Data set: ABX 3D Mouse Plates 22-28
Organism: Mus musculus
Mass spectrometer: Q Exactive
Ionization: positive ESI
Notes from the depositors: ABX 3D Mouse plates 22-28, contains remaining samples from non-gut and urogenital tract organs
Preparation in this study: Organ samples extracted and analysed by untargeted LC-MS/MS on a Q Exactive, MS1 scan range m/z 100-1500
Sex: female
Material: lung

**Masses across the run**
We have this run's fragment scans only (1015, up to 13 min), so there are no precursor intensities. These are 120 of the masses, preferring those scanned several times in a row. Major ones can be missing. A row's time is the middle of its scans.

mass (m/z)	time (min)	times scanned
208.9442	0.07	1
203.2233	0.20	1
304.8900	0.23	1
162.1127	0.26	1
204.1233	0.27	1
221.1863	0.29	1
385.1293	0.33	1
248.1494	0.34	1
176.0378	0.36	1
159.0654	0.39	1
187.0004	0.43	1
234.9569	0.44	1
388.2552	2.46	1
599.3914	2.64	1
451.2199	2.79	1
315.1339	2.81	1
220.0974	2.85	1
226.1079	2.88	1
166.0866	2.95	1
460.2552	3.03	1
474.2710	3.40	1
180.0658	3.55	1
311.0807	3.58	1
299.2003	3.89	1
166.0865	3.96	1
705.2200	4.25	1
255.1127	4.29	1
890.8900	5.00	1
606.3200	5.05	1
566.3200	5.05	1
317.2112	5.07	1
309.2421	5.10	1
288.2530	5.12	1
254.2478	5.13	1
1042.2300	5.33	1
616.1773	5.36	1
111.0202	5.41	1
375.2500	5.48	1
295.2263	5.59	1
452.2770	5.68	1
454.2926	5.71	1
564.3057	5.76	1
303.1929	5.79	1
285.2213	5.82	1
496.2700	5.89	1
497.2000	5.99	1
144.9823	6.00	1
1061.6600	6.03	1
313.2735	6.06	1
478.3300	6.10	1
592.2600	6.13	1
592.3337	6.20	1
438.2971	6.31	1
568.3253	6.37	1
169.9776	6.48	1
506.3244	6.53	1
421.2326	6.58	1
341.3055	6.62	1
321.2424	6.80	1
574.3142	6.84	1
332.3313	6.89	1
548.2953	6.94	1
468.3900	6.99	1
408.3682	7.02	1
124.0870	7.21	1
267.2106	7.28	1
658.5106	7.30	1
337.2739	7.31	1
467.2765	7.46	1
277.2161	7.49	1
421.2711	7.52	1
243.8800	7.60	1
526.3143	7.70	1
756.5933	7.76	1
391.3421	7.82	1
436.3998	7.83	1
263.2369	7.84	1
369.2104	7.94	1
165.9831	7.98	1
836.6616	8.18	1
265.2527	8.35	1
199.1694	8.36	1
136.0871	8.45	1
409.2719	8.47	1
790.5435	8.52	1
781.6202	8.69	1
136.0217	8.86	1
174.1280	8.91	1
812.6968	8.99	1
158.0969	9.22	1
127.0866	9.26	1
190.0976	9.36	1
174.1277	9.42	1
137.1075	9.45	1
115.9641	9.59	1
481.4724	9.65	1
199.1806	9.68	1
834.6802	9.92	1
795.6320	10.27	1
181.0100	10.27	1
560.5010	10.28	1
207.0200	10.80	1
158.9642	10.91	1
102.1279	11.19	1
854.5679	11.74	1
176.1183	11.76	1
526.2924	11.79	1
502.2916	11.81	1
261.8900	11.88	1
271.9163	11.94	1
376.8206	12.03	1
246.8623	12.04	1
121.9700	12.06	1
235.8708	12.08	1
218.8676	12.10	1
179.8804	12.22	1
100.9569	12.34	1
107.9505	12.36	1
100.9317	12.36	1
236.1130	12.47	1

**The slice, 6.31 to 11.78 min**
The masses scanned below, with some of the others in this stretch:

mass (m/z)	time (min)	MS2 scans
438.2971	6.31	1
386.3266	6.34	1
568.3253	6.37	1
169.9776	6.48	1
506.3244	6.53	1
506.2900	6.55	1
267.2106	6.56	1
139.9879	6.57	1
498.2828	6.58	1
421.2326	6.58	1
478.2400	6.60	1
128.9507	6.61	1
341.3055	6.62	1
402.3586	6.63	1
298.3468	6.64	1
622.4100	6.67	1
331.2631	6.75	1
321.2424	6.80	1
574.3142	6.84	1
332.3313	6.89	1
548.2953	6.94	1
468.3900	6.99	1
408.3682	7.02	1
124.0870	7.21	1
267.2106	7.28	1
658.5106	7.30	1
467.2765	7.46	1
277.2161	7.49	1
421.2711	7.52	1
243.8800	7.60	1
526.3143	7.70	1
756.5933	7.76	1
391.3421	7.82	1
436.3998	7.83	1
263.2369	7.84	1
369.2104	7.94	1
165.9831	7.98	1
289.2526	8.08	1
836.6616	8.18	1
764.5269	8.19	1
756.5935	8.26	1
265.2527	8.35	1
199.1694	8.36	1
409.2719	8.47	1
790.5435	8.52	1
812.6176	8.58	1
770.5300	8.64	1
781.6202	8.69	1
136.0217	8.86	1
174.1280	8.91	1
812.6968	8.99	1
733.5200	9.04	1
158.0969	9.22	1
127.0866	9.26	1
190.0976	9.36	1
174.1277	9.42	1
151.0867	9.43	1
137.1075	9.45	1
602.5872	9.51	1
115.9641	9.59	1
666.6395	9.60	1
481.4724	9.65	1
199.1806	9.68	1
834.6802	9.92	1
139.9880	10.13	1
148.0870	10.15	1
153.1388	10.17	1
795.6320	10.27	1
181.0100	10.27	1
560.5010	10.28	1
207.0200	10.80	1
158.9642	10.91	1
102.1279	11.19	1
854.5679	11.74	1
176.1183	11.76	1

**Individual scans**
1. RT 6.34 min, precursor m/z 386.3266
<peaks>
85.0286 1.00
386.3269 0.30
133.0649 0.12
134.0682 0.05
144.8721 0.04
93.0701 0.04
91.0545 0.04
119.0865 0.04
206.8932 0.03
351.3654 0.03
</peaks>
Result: Composition C22H44NO4+; not identified further.
Peaks:
85.0286 = C4H5O2+
133.0649 = C9H9O+
386.3269 = C22H44NO4+ (precursor)

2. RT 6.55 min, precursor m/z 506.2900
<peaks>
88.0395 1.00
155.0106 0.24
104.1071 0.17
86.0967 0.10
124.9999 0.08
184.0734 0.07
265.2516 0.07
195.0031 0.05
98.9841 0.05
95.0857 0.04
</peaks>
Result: Tentatively the lipid LPS O-18:3 (C24H44NO8P, [M+H]+).
Peaks:
86.0967 = C5H12N+
88.0395 = C3H6NO2+
95.0857 = C7H11+
98.9841 = H4O4P+
104.1071 = C5H14NO+
124.9999 = C2H6O4P+
155.0106 = C3H8O5P+
184.0734 = C5H15NO4P+

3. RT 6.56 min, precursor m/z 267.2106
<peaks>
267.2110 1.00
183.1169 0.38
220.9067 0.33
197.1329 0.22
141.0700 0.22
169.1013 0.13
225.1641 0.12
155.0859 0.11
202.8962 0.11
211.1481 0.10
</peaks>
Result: Best ion formula, uncertain: C20H27+.
Peaks:
141.0700 = C11H9+
155.0859 = C12H11+
169.1013 = C13H13+ (C7H14 lost)
183.1169 = C14H15+ (C6H12 lost)
197.1329 = C15H17+ (C5H10 lost)
211.1481 = C16H19+ (C4H8 lost)
225.1641 = C17H21+ (C3H6 lost)
267.2110 = C20H27+ (precursor)

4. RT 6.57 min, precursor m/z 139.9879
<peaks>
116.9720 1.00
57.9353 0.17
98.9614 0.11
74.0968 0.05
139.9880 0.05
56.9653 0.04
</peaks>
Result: Likely inorganic or metal-containing ion. This scan alone may not settle the call.

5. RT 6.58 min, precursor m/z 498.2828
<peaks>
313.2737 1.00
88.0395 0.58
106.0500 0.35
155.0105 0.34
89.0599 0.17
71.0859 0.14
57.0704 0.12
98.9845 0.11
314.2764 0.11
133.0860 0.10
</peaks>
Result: Tentatively the lipid LPS 16:0 (C22H44NO9P, [M+H]+).
Peaks:
57.0704 = C4H9+
71.0859 = C5H11+
88.0395 = C3H6NO2+
89.0599 = C4H9O2+
98.9845 = H4O4P+
106.0500 = C3H8NO3+
133.0860 = C6H13O3+
155.0105 = C3H8O5P+
313.2737 = C19H37O3+

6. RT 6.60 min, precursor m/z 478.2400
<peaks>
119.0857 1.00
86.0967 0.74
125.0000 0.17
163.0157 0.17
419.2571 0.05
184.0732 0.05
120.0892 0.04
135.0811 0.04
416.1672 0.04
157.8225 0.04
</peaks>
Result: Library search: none. Formula: undetermined. Fragments with one fitting formula: 119.0857 C9H11+, 86.0967 C5H12N+.

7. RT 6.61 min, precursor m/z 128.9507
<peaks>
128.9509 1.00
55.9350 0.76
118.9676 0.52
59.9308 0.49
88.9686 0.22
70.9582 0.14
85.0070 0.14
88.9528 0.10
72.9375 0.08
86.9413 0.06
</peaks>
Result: Likely inorganic or metal-containing ion.

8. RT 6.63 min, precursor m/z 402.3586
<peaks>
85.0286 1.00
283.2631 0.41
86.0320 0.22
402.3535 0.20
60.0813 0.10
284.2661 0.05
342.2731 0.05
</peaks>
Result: Best ion formula, uncertain: C23H48NO4+.
Peaks:
60.0813 = C3H10N+
85.0286 = C4H5O2+
283.2631 = C18H35O2+

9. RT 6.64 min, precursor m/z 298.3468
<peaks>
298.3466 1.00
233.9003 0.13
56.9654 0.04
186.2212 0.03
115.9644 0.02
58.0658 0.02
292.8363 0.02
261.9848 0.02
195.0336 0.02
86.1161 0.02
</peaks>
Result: Best ion formula, uncertain: C20H44N+. This scan alone may not settle the call.

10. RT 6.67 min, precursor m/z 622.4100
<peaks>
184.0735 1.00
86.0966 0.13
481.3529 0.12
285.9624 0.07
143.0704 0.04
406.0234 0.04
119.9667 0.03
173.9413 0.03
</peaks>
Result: Likely formula C31H60NO9P ([M+H]+, ion C31H61NO9P+). Likely class: Glycerophospholipids.
Peaks:
86.0966 = C5H12N+
143.0704 = C7H11O3+
184.0735 = C5H15NO4P+
481.3529 = C28H49O6+

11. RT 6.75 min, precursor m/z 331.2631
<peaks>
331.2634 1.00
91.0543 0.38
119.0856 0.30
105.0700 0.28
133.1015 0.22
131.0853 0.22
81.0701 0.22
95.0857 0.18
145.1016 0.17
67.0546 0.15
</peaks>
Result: Likely formula C22H34O2 ([M+H]+, ion C22H35O2+). Likely class: Fatty Acyls.
Peaks:
67.0546 = C5H7+
81.0701 = C6H9+
91.0543 = C7H7+
95.0857 = C7H11+
105.0700 = C8H9+
119.0856 = C9H11+
131.0853 = C10H11+
133.1015 = C10H13+
145.1016 = C11H13+
331.2634 = C22H35O2+ (precursor)

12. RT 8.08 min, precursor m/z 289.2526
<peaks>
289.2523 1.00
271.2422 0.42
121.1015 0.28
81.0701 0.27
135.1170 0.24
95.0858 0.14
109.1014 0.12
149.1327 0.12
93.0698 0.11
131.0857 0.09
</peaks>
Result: Composition C20H33O+; not identified further.
Peaks:
81.0701 = C6H9+
93.0698 = C7H9+
95.0858 = C7H11+
109.1014 = C8H13+
121.1015 = C9H13+
131.0857 = C10H11+
135.1170 = C10H15+
149.1327 = C11H17+
271.2422 = C20H31+ (H2O lost)
289.2523 = C20H33O+ (precursor)

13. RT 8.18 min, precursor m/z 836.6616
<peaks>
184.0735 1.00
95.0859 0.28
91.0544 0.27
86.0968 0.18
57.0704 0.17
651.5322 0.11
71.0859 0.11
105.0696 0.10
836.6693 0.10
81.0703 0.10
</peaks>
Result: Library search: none. Formula: undetermined. Fragments with one fitting formula: 105.0696 C8H9+, 95.0859 C7H11+, 91.0544 C7H7+, 86.0968 C5H12N+, 81.0703 C6H9+, 71.0859 C5H11+, 57.0704 C4H9+. Commonly read as 91.0544 (benzyl or tropylium), though other structures fit.

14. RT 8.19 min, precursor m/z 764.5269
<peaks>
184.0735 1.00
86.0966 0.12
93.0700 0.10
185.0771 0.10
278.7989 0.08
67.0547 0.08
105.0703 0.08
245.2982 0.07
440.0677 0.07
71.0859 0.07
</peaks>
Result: Best ion formula, uncertain: C43H75NO8P+. Likely class: Glycerophospholipids. This scan alone may not settle the call.
Peaks:
67.0547 = C5H7+
71.0859 = C5H11+
86.0966 = C5H12N+
93.0700 = C7H9+
105.0703 = C8H9+
184.0735 = C5H15NO4P+

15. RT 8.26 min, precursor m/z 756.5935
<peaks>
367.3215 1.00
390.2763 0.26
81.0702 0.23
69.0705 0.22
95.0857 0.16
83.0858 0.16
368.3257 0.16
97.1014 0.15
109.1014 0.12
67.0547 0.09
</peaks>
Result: Likely formula C43H82NO7P ([M+H]+, ion C43H83NO7P+).
Peaks:
67.0547 = C5H7+
69.0705 = C5H9+
81.0702 = C6H9+
83.0858 = C6H11+
95.0857 = C7H11+
97.1014 = C7H13+
109.1014 = C8H13+
367.3215 = C23H43O3+
390.2763 = C20H41NO4P+

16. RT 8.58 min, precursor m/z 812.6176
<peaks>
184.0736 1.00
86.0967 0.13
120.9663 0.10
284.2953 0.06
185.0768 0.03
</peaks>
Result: Level 3: PC 38:3 | C46H86NO8P | [M+H]+.
Peaks:
86.0967 = C5H12N+
184.0736 = C5H15NO4P+
284.2953 = C18H38NO+

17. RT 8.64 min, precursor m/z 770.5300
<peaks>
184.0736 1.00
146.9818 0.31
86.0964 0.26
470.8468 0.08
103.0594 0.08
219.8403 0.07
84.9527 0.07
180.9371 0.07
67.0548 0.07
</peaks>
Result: Probably PC 34:4;O, C42H76NO9P, as [M+H]+.
Peaks:
67.0548 = C5H7+
86.0964 = C5H12N+
184.0736 = C5H15NO4P+

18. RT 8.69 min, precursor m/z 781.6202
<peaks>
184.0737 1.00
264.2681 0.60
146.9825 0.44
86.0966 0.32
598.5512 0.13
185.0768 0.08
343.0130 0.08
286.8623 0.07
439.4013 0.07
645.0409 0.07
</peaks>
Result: Tentatively the lipid SM 40:4;O2 (C45H85N2O6P, [M+H]+).
Peaks:
86.0966 = C5H12N+
184.0737 = C5H15NO4P+
264.2681 = C18H34N+

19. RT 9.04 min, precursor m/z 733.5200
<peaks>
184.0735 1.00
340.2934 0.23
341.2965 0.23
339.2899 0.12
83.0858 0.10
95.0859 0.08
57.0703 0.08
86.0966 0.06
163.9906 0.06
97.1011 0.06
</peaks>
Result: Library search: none. Formula: undetermined. Fragments with one fitting formula: 97.1011 C7H13+, 95.0859 C7H11+, 86.0966 C5H12N+, 83.0858 C6H11+, 57.0703 C4H9+.

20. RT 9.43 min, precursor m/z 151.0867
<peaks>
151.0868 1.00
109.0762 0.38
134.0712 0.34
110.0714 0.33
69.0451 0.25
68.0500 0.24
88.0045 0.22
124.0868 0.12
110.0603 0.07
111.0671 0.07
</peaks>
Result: Likely formula C8H10N2O ([M+H]+, ion C8H11N2O+).
Peaks:
68.0500 = C4H6N+ (C4H5NO lost)
69.0451 = C3H5N2+ (C5H6O lost)
109.0762 = C6H9N2+ (C2H2O lost)
110.0603 = C6H8NO+ (C2H3N lost)
151.0868 = C8H11N2O+ (precursor)
Candidates for C8H10N2O [M+H]+, with the chance of each:
26% 4`-Aminoacetanilide, CC(=O)Nc1ccc(N)cc1
8% 3-Aminoacetanilide, CC(=O)Nc1cccc(N)c1
5% 2-Acetyl-3,5-dimethylpyrazine, CC(=O)c1ncc(C)nc1C
4% 2-Acetyl-3,6-dimethylpyrazine, CC(=O)c1nc(C)cnc1C
57% not listed

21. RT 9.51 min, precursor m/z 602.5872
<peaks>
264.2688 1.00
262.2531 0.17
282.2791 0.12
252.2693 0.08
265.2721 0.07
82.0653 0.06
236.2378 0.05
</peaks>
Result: ceramide; Cer 18:1;O2/22:1; C40H77NO3; [M+H-H2O]+.
Peaks:
82.0653 = C5H8N+
236.2378 = C16H30N+
252.2693 = C17H34N+
262.2531 = C18H32N+
264.2688 = C18H34N+
282.2791 = C18H36NO+

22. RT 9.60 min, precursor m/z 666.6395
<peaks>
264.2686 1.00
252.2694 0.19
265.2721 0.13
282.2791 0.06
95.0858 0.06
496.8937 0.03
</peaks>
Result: Likely formula C42H83NO4 ([M+H]+, ion C42H84NO4+). Likely class: Sphingolipids.
Peaks:
95.0858 = C7H11+
252.2694 = C17H34N+
264.2686 = C18H34N+
282.2791 = C18H36NO+

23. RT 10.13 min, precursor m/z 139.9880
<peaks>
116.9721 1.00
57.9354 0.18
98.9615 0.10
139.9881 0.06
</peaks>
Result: Likely inorganic or metal-containing ion.

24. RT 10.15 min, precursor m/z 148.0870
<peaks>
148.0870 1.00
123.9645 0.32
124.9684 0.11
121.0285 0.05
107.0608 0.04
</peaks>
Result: Best ion formula, uncertain: C8H10N3+. This scan alone may not settle the call.

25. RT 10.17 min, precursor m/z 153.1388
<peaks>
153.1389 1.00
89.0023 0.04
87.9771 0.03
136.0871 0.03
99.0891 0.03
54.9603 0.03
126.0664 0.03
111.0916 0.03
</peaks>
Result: Best ion formula, uncertain: C9H17N2+. Another ion of the same compound would help confirm this.

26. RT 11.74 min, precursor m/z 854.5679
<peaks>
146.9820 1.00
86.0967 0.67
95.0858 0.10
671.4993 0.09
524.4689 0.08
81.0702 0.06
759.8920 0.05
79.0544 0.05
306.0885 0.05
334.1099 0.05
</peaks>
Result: Tentatively the lipid PC 40:7 (C48H82NO8P, [M+Na]+).
Peaks:
79.0544 = C6H7+
81.0702 = C6H9+
86.0967 = C5H12N+
95.0858 = C7H11+
146.9820 = C2H5NaO4P+
524.4689 = C32H62NO4+

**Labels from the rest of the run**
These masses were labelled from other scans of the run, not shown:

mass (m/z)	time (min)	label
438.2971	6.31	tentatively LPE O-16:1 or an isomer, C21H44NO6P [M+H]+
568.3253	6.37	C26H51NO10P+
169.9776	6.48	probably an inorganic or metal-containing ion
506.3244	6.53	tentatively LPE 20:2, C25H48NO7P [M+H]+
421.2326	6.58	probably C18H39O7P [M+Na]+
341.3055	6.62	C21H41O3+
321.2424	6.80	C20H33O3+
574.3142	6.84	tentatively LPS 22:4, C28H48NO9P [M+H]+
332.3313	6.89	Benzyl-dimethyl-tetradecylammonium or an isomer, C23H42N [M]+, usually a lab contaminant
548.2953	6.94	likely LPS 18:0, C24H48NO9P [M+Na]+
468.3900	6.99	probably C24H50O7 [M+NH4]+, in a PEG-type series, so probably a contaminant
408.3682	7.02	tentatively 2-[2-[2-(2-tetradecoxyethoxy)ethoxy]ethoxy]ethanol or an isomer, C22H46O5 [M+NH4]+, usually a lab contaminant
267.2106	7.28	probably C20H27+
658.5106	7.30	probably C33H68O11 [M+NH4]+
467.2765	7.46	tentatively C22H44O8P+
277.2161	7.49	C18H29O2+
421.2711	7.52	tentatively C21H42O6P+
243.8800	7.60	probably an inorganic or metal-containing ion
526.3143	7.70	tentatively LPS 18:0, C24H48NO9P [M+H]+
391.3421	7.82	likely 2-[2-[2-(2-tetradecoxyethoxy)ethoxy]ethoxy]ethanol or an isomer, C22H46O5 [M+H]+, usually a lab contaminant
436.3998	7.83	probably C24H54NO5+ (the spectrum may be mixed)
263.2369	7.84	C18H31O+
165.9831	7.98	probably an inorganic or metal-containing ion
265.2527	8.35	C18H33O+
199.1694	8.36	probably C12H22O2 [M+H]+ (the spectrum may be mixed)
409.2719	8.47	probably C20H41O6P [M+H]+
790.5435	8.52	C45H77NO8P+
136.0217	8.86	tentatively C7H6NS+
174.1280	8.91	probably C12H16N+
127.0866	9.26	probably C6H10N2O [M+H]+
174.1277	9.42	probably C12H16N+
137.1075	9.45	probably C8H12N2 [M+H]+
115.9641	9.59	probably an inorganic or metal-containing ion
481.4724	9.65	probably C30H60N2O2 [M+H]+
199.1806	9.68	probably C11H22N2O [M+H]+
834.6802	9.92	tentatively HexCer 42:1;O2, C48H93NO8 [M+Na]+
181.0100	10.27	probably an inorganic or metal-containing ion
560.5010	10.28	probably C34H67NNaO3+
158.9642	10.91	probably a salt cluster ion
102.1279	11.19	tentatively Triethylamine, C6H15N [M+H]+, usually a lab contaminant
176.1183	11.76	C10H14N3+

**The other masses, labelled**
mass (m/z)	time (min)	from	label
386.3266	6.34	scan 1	C22H44NO4+
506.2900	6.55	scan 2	tentatively LPS O-18:3, C24H44NO8P [M+H]+
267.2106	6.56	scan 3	tentatively C20H27+
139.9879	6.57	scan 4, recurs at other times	probably an inorganic or metal-containing ion (perhaps background, or a peak's tail)
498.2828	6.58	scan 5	tentatively LPS 16:0, C22H44NO9P [M+H]+
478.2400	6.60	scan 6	unassigned
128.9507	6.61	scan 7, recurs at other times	probably an inorganic or metal-containing ion (perhaps background, or a peak's tail)
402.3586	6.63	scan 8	tentatively C23H48NO4+
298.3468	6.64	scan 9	tentatively C20H44N+
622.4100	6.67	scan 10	probably C31H60NO9P [M+H]+
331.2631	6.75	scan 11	probably C22H34O2 [M+H]+
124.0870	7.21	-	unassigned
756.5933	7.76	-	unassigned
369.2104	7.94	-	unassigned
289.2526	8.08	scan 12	C20H33O+
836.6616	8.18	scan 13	unassigned
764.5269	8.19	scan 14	tentatively C43H75NO8P+
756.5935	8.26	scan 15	probably C43H82NO7P [M+H]+
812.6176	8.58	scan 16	PC 38:3, C46H86NO8P [M+H]+
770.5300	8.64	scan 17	likely PC 34:4;O, C42H76NO9P [M+H]+
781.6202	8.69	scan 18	tentatively SM 40:4;O2, C45H85N2O6P [M+H]+
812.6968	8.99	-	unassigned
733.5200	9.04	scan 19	unassigned
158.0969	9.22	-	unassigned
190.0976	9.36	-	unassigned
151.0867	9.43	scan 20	probably C8H10N2O [M+H]+
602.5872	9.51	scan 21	Cer 18:1;O2/22:1, C40H77NO3 [M+H-H2O]+
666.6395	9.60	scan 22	probably C42H83NO4 [M+H]+
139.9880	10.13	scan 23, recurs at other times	probably an inorganic or metal-containing ion (perhaps background, or a peak's tail)
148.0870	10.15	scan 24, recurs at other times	tentatively C8H10N3+ (perhaps background, or a peak's tail)
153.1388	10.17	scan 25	tentatively C9H17N2+
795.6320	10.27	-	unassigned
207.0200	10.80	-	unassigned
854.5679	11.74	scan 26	tentatively PC 40:7, C48H82NO8P [M+Na]+